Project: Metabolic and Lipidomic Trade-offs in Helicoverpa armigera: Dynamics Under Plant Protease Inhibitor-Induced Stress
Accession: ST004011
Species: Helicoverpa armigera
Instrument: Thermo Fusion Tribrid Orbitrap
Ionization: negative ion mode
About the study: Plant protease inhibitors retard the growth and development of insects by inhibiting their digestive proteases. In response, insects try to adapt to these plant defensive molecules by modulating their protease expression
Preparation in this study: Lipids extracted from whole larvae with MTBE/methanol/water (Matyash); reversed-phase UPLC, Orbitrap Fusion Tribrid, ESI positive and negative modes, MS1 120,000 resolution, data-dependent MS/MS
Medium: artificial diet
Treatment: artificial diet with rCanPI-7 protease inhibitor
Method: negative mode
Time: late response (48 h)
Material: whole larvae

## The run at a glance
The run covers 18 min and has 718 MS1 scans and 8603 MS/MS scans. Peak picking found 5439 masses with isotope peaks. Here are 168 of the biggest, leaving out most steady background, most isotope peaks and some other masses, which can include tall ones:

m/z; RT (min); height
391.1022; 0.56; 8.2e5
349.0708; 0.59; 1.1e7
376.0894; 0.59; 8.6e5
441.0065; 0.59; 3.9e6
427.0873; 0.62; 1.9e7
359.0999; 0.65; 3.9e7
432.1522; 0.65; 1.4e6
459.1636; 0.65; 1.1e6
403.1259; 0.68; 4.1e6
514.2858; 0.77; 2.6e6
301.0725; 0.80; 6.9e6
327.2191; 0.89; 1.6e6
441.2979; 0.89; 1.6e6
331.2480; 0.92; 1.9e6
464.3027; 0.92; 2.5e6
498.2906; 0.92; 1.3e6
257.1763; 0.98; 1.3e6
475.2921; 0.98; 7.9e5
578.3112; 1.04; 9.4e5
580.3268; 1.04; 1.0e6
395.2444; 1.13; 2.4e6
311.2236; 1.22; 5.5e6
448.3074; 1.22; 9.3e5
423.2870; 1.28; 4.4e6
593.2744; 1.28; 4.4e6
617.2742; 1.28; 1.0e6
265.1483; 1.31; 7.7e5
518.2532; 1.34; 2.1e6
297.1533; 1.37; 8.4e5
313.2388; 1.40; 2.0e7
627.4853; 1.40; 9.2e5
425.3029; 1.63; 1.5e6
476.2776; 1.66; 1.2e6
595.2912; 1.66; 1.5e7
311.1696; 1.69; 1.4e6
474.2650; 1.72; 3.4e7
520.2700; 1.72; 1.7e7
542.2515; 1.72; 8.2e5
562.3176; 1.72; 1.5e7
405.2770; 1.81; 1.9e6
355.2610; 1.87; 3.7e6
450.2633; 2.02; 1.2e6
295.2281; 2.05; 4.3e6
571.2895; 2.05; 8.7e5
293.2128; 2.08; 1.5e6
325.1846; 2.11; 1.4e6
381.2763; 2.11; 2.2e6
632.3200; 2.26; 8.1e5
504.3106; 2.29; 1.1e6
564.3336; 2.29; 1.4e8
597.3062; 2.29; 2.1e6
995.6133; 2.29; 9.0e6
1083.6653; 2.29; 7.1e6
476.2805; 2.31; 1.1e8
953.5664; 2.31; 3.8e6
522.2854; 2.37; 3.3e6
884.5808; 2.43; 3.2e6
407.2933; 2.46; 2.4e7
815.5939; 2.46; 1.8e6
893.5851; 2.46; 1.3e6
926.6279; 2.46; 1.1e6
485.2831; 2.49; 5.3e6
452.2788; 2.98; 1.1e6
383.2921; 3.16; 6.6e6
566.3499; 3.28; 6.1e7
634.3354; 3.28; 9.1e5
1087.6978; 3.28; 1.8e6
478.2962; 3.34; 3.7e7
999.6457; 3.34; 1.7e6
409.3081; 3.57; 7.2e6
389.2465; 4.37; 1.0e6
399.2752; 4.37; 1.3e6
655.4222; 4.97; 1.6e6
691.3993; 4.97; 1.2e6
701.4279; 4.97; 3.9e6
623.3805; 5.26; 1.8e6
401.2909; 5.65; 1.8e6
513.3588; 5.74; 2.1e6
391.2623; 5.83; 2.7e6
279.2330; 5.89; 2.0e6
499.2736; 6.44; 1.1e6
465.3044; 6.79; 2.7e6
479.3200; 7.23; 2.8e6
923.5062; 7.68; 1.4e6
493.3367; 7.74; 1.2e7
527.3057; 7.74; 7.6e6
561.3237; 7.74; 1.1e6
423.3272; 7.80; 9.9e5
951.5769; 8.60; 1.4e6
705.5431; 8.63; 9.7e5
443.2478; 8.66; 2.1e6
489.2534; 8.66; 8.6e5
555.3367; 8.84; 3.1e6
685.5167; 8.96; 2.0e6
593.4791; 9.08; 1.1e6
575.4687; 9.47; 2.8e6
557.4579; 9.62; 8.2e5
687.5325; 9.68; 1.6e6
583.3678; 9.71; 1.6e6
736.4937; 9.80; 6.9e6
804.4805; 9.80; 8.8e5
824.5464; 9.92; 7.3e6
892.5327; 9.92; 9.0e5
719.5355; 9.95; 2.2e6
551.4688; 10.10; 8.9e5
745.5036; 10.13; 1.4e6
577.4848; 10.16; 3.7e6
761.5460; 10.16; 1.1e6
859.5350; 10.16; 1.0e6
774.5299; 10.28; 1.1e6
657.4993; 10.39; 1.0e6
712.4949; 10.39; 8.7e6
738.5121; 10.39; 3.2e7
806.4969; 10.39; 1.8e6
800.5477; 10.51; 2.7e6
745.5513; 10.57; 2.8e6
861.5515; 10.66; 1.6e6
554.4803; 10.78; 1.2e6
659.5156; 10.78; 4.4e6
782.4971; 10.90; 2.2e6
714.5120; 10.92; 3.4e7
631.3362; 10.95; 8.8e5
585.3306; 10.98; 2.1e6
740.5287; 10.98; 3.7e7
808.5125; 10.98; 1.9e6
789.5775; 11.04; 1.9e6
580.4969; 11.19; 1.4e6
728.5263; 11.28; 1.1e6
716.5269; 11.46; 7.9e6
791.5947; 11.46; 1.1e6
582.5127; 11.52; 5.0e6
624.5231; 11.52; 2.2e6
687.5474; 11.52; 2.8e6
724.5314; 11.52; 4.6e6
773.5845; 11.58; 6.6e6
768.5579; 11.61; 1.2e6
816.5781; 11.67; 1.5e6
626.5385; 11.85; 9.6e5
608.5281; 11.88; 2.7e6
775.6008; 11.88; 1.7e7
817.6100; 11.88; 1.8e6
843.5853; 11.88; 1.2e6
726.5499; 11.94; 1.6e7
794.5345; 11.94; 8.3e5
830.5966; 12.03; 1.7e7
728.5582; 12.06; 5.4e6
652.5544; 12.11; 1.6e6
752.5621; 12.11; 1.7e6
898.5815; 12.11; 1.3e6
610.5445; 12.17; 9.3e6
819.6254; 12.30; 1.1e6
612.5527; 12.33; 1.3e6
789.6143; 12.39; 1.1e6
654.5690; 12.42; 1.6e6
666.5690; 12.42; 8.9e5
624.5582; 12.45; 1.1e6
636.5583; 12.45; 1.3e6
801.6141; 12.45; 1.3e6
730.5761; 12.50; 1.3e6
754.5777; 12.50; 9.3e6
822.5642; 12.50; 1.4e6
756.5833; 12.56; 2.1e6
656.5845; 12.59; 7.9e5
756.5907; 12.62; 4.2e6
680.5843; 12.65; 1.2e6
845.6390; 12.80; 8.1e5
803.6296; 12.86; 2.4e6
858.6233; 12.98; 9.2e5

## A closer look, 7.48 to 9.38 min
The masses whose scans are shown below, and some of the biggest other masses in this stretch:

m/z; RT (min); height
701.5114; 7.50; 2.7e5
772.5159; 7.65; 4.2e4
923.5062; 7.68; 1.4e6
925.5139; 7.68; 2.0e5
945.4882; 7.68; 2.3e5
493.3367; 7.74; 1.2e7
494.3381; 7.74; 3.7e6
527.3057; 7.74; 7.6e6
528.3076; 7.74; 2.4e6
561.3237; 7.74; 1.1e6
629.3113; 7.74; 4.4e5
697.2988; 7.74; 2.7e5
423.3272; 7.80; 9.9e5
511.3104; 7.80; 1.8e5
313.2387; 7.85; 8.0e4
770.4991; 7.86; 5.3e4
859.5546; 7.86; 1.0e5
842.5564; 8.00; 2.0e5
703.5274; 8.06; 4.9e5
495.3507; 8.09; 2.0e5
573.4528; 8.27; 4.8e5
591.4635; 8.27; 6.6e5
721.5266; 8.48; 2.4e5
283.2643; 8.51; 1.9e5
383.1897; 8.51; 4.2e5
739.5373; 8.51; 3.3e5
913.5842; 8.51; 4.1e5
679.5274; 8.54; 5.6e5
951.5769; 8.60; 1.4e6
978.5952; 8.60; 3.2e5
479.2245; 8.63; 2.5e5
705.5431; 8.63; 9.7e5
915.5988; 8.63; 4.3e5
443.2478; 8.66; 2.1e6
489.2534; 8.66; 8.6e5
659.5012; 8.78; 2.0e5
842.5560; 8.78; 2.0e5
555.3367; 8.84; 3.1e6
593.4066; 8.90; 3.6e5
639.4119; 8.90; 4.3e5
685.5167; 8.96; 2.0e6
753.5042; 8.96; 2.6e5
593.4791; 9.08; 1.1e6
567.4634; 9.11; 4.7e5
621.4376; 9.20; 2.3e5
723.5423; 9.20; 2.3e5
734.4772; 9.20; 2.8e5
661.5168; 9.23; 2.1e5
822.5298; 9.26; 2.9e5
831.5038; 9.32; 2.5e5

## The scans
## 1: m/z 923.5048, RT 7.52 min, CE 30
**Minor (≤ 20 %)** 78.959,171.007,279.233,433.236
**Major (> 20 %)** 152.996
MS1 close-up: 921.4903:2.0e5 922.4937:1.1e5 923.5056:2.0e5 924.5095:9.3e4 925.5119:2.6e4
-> [M-H]- of C45H82O15P2. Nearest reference: *OCC(O)COP(=O)(O)OCC(O)COP(=O)(O)OCC(O)CO* with * = 2 chains, 36:4 in total; the fit is partial.
Fragment ions: 78.959 = O3P-; 152.996 = C3H6O5P-; 171.007 = C3H8O6P-; 279.233 = C18H31O2-

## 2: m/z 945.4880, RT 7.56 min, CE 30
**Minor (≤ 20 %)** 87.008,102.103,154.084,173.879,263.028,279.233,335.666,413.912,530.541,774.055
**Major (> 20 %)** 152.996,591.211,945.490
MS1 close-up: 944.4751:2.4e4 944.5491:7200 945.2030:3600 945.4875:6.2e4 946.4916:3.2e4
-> Elutes with scan 1, and the two masses fit one molecule, C45H82O15P2, as [M-H]- there and [M+Na-2H]- here. [M+Na-2H]- of C45H82O15P2: DLCL 36:4, CCCCCC=CC=CCCCCCCCCC(=O)OCC(O)COP(=O)(O)OCC(O)COP(=O)(O)OCC(O)COC(=O)CCCCCCCCC=CC=CCCCCC, or an isomer much like it. This ion alone may not settle the call. (p = 0.92).
Fragment ions: 87.008 = C3H3O3-; 279.233 = C18H31O2-; 945.490 = precursor

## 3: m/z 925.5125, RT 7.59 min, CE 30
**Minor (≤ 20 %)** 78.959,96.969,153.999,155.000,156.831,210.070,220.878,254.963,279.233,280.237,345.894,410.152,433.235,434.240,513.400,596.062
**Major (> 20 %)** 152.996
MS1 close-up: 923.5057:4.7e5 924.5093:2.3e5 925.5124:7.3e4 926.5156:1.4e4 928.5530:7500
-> [M-H]- of C45H82O15P2: DLCL 36:4, CCCCCC=CC=CCCCCCCCCC(=O)OCC(O)COP(=O)(O)OCC(O)COP(=O)(O)OCC(O)COC(=O)CCCCCCCCC=CC=CCCCCC, or an isomer much like it. (p = 0.92) Likely class: Glycerophospholipids. The selected precursor is its M+2 isotope peak.

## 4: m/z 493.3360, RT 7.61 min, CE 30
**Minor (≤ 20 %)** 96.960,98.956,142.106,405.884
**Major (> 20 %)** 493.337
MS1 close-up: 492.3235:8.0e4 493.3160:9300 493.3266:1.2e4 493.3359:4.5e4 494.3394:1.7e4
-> [M-H]- of C29H50O4S; a weak lead is beta-Sitosteryl sulfate, CCC(CCC(C)C1CCC2C3CC=C4CC(OS(=O)(=O)O)CCC4(C)C3CCC12C)C(C)C or something close to it. (p = 0.67).
Chance of each structure for C29H50O4S [M-H]-: beta-Sitosteryl sulfate, CCC(CCC(C)C1CCC2C3CC=C4CC(OS(=O)(=O)O)CCC4(C)C3CCC12C)C(C)C 0.40; CCC(CCC(C)C1CCC2C3=CCC4CC(OS(=O)(=O)O)CCC4(C)C3CCC21C)C(C)C 0.12; CC(C)CCCC(C)C1CCC2(C)C3CC=C4CC(OS(=O)(=O)O)CCC4(C)C3(C)CCC12C 0.08; CCC(CCC(C)C1CCC2C3C=CC4CC(OS(=O)(=O)O)CCC4(C)C3CCC12C)C(C)C 0.05; other 0.35
Fragment ions: 96.960 = HO4S-; 493.337 = precursor

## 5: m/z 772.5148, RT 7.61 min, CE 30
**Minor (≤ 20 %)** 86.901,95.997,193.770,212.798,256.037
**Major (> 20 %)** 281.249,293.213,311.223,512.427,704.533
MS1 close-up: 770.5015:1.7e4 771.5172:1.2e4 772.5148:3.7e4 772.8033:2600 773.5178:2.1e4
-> A weak lead: PE 36:3;O2, C41H76NO10P, [M-H]-. (p = 0.67).
Fragment ions: 256.037 = C10H11NO5P-; 281.249 = C18H33O2-; 293.213 = C18H29O3-; 311.223 = C18H31O4-; 512.427 = C30H59NO3P-

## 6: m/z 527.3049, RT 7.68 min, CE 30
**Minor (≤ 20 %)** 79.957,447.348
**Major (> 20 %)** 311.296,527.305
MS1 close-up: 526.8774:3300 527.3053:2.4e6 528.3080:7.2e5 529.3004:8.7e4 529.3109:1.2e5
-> Likely formula C28H48O7S ([M-H]-, ion C28H47O7S-). (p = 0.91).
Fragment ions: 311.296 = C20H39O2-; 527.305 = precursor

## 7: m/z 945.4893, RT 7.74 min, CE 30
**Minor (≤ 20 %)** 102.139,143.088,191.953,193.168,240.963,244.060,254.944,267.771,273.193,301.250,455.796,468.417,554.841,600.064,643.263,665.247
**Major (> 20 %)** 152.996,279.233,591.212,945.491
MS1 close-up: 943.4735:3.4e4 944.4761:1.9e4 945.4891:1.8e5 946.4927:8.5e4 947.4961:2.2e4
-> This mass peaks at the same time as that of scan 1, and the two masses fit one molecule, C45H82O15P2, as [M-H]- there and [M+Na-2H]- here. [M+Na-2H]- of C45H82O15P2: DLCL 36:4, CCCCCC=CC=CCCCCCCCCC(=O)OCC(O)COP(=O)(O)OCC(O)COP(=O)(O)OCC(O)COC(=O)CCCCCCCCC=CC=CCCCCC, or an isomer much like it. This ion alone may not settle the call. (p = 0.92).
Fragment ions: 240.963 = C3H8NaO7P2-; 254.944 = C3H6NaO8P2-; 279.233 = C18H31O2-; 945.491 = precursor

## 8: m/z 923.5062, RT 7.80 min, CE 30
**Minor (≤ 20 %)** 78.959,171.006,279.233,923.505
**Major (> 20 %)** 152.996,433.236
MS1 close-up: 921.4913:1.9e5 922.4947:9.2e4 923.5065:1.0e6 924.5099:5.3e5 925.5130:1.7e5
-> This mass peaks at the same time as that of scan 2, and together they fit one molecule, C45H82O15P2, as [M+Na-2H]- there and [M-H]- here. So this ion is probably C45H81O15P2-.
Fragment ions: 78.959 = O3P-; 152.996 = C3H6O5P-; 171.006 = C3H8O6P-; 279.233 = C18H31O2-; 923.505 = precursor

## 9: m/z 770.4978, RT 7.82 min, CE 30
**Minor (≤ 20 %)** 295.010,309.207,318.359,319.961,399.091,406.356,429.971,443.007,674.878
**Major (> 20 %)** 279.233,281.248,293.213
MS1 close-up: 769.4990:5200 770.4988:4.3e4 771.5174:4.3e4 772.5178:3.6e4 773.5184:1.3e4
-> A weak lead: PS 35:3, C41H74NO10P, [M-H]-. (p = 0.51).
Fragment ions: 279.233 = C18H31O2-; 281.248 = C18H33O2-; 293.213 = C18H29O3-; 309.207 = C18H29O4-; 406.356 = C22H48NO5-

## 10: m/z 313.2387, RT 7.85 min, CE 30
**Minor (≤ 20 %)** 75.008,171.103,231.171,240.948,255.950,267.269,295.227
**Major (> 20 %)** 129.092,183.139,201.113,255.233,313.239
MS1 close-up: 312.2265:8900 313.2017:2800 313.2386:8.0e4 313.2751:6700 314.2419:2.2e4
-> Ion formula C18H33O4-; adduct and structure open. (p = 1.00).
Fragment ions: 75.008 = C2H3O3-; 129.092 = C7H13O2-; 171.103 = C9H15O3-; 183.139 = C11H19O2-; 201.113 = C10H17O4-; 255.233 = C16H31O2- (loss of C2H2O2); 295.227 = C18H31O3- (loss of H2O); 313.239 = precursor

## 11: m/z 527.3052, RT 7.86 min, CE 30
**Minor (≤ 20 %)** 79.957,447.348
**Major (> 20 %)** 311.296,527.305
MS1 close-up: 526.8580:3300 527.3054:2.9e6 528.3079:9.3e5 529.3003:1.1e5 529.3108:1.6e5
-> Likely formula C28H48O7S ([M-H]-, ion C28H47O7S-). (p = 0.91).
Fragment ions: 311.296 = C20H39O2-; 527.305 = precursor

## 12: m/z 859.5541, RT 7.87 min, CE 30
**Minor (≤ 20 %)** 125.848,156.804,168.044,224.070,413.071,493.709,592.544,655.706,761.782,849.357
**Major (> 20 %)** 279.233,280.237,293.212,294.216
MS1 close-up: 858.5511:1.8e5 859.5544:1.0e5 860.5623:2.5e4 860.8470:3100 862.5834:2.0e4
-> Best ion formula, uncertain: C45H81NO12P-. The selected precursor is its M+1 isotope peak. (p = 0.76)

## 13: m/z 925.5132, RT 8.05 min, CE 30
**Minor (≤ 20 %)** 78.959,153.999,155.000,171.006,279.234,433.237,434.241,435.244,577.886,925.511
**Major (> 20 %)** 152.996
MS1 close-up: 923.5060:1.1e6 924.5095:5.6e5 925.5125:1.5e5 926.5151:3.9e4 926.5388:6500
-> [M-H]- of C45H82O15P2: DLCL 36:4, CCCCCC=CC=CCCCCCCCCC(=O)OCC(O)COP(=O)(O)OCC(O)COP(=O)(O)OCC(O)COC(=O)CCCCCCCCC=CC=CCCCCC, or an isomer much like it. (p = 0.92) Likely class: Glycerophospholipids. The selected precursor is its M+2 isotope peak.

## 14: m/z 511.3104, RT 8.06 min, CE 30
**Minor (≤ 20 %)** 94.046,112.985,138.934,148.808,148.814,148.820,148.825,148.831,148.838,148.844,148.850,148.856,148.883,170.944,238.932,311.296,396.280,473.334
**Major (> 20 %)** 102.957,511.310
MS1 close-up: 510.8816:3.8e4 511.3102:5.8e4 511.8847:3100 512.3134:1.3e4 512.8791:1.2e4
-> Best ion formula, uncertain: C28H47O6S-. This ion alone may not settle the call.

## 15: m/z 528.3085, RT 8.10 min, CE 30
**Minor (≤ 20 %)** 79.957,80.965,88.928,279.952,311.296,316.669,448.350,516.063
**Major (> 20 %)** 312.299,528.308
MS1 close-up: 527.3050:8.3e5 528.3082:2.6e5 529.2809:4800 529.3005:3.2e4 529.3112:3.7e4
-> Best ion formula, uncertain: C28H47O7S-. The selected precursor is its M+1 isotope peak.

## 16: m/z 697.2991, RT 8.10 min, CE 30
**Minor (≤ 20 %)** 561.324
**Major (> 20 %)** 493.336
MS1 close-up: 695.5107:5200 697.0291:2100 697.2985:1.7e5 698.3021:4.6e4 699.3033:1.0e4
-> Formula candidates: C36H45N2O12- 0.12.

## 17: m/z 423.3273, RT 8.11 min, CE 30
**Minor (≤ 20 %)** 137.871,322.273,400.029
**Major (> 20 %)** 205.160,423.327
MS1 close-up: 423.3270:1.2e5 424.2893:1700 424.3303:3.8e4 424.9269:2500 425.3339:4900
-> Likely formula C29H44O2 ([M-H]-, ion C29H43O2-). (p = 0.90).
Chance of each structure for C29H44O2 [M-H]-: CC(C)(C)c1cc(Cc2cc(C(C)(C)C)cc(C(C)(C)C)c2O)c(O)c(C(C)(C)C)c1 0.24; CC(C)(C)CC(C)(C)c1ccc(O)c(Cc2cc(C(C)(C)CC(C)(C)C)ccc2O)c1 0.07; Antioxidant 702, CC(C)(C)c1cc(Cc2cc(C(C)(C)C)c(O)c(C(C)(C)C)c2)cc(C(C)(C)C)c1O 0.06; CC(C)CCCCCc1ccc(O)c(Cc2cc(CCCCCC(C)C)ccc2O)c1 0.06; 2-[(2-hydroxy-4-octylphenyl)methyl]-5-octylphenol, CCCCCCCCc1ccc(Cc2ccc(CCCCCCCC)cc2O)c(O)c1 0.06; other 0.51
Fragment ions: 205.160 = C14H21O-; 423.327 = precursor

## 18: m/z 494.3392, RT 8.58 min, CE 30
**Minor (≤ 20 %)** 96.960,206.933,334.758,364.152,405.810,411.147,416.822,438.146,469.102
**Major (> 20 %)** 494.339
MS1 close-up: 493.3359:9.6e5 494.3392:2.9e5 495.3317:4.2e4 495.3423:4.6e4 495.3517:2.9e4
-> [M-H]- of C29H50O4S; probably beta-Sitosteryl sulfate, CCC(CCC(C)C1CCC2C3CC=C4CC(OS(=O)(=O)O)CCC4(C)C3CCC12C)C(C)C or a near isomer. The selected precursor is its M+1 isotope peak. (p = 0.77)

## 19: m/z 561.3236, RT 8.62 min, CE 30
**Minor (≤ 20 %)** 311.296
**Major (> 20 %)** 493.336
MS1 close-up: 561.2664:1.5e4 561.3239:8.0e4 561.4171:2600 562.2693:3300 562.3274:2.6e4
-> This mass peaks at the same time as that of scan 4, and together they fit one molecule, C29H50O4S, as [M-H]- there and [M-H+HCOONa]- here. [M-H+HCOONa]- of C29H50O4S; a weak lead is beta-Sitosteryl sulfate, CCC(CCC(C)C1CCC2C3CC=C4CC(OS(=O)(=O)O)CCC4(C)C3CCC12C)C(C)C or something close to it. This ion alone may not settle the call. (p = 0.61).
Fragment ions: 311.296 = C20H39O2-

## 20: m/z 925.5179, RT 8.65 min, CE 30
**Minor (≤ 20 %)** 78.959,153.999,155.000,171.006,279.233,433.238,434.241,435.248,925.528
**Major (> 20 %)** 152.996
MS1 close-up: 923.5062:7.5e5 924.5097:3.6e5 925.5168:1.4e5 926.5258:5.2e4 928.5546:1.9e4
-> Best ion formula, uncertain: C45H81O15P2-. The selected precursor is its M+2 isotope peak. (p = 0.88)

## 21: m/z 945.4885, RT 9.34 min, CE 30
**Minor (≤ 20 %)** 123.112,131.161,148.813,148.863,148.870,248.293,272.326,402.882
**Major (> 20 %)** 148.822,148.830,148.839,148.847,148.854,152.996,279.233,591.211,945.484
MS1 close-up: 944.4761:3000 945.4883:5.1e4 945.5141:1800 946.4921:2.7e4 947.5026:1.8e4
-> This mass peaks at the same time as that of scan 1, and together they fit one molecule, C45H82O15P2, as [M-H]- there and [M+Na-2H]- here. That would make the ion C45H80NaO15P2-.

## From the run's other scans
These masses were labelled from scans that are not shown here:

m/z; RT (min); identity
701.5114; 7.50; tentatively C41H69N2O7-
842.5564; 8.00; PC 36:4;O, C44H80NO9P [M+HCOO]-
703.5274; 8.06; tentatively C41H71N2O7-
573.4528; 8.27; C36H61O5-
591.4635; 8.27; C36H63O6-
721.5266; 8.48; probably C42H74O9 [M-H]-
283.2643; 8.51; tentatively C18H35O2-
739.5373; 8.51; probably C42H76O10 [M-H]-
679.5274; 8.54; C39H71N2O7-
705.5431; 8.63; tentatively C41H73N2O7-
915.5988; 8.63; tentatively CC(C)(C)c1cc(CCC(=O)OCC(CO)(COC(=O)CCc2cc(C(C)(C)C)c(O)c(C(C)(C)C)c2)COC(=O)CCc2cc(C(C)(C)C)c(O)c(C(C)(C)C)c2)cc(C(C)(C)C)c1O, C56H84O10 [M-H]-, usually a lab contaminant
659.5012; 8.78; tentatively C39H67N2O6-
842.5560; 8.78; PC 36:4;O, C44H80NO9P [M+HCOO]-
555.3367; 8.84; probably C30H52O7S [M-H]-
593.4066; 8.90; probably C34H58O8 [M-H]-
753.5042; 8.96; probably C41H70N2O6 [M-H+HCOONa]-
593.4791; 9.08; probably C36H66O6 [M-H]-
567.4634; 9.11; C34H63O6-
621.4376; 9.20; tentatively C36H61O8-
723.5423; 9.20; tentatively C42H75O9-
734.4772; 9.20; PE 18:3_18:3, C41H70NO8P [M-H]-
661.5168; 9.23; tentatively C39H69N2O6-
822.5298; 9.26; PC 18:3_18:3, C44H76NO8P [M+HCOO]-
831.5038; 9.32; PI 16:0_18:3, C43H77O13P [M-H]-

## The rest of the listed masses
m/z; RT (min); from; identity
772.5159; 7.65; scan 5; tentatively PE 36:3;O2, C41H76NO10P [M-H]-
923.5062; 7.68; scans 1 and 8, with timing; probably [M-H]- of the molecule that gives 945.4882 (likely DLCL 36:4 or an isomer)
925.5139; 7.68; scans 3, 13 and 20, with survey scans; probably an isotope peak of 923.5062
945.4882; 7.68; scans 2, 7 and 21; likely DLCL 36:4 or an isomer, C45H82O15P2 [M+Na-2H]-
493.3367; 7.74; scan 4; tentatively beta-Sitosteryl sulfate or an isomer, C29H50O4S [M-H]-
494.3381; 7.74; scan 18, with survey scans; probably an isotope peak of 493.3367
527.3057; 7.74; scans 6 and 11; probably C28H48O7S [M-H]-
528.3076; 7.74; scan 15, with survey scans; probably an isotope peak of 527.3057
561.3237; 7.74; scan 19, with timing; probably [M-H+HCOONa]- of the molecule that gives 493.3367 (tentatively beta-Sitosteryl sulfate or an isomer)
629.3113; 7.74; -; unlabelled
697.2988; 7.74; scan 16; unlabelled
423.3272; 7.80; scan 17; probably C29H44O2 [M-H]-
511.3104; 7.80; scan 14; tentatively C28H47O6S-
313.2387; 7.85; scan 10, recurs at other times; C18H33O4- (perhaps background, or a peak's tail)
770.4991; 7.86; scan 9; tentatively PS 35:3, C41H74NO10P [M-H]-
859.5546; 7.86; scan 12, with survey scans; probably an isotope peak of 858.5512
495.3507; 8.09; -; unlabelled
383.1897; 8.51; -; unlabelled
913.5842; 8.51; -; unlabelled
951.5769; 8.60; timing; probably [M+Cl]- of the molecule that gives 915.5988 (C56H84O10), usually a lab contaminant
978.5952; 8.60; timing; probably [M+NO3]- of the molecule that gives 915.5988 (C56H84O10), usually a lab contaminant
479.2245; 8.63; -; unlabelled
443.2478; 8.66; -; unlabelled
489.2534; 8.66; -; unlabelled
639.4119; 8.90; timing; probably [M+HCOO]- of the molecule that gives 593.4066 (C34H58O8)
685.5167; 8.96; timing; probably [M-H]- of the molecule that gives 753.5042 (C41H70N2O6)

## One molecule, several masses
- At 7.68 min, 2 masses probably come from one molecule, likely DLCL 36:4 or an isomer (C45H82O15P2): 945.4882 [M+Na-2H]- and 923.5062 [M-H]-.
- At 7.74 min, 2 masses probably come from one molecule, tentatively beta-Sitosteryl sulfate or an isomer (C29H50O4S): 493.3367 [M-H]- and 561.3237 [M-H+HCOONa]-.
- At 8.63 min, 3 masses probably come from one molecule, tentatively CC(C)(C)c1cc(CCC(=O)OCC(CO)(COC(=O)CCc2cc(C(C)(C)C)c(O)c(C(C)(C)C)c2)COC(=O)CCc2cc(C(C)(C)C)c(O)c(C(C)(C)C)c2)cc(C(C)(C)C)c1O (C56H84O10), usually a lab contaminant: 915.5988 [M-H]-, 951.5769 [M+Cl]- and 978.5952 [M+NO3]-.
- At 8.90 min, 2 masses probably come from one molecule, C34H58O8: 593.4066 [M-H]- and 639.4119 [M+HCOO]-.
- At 8.96 min, 2 masses probably come from one molecule, C41H70N2O6: 753.5042 [M-H+HCOONa]- and 685.5167 [M-H]-.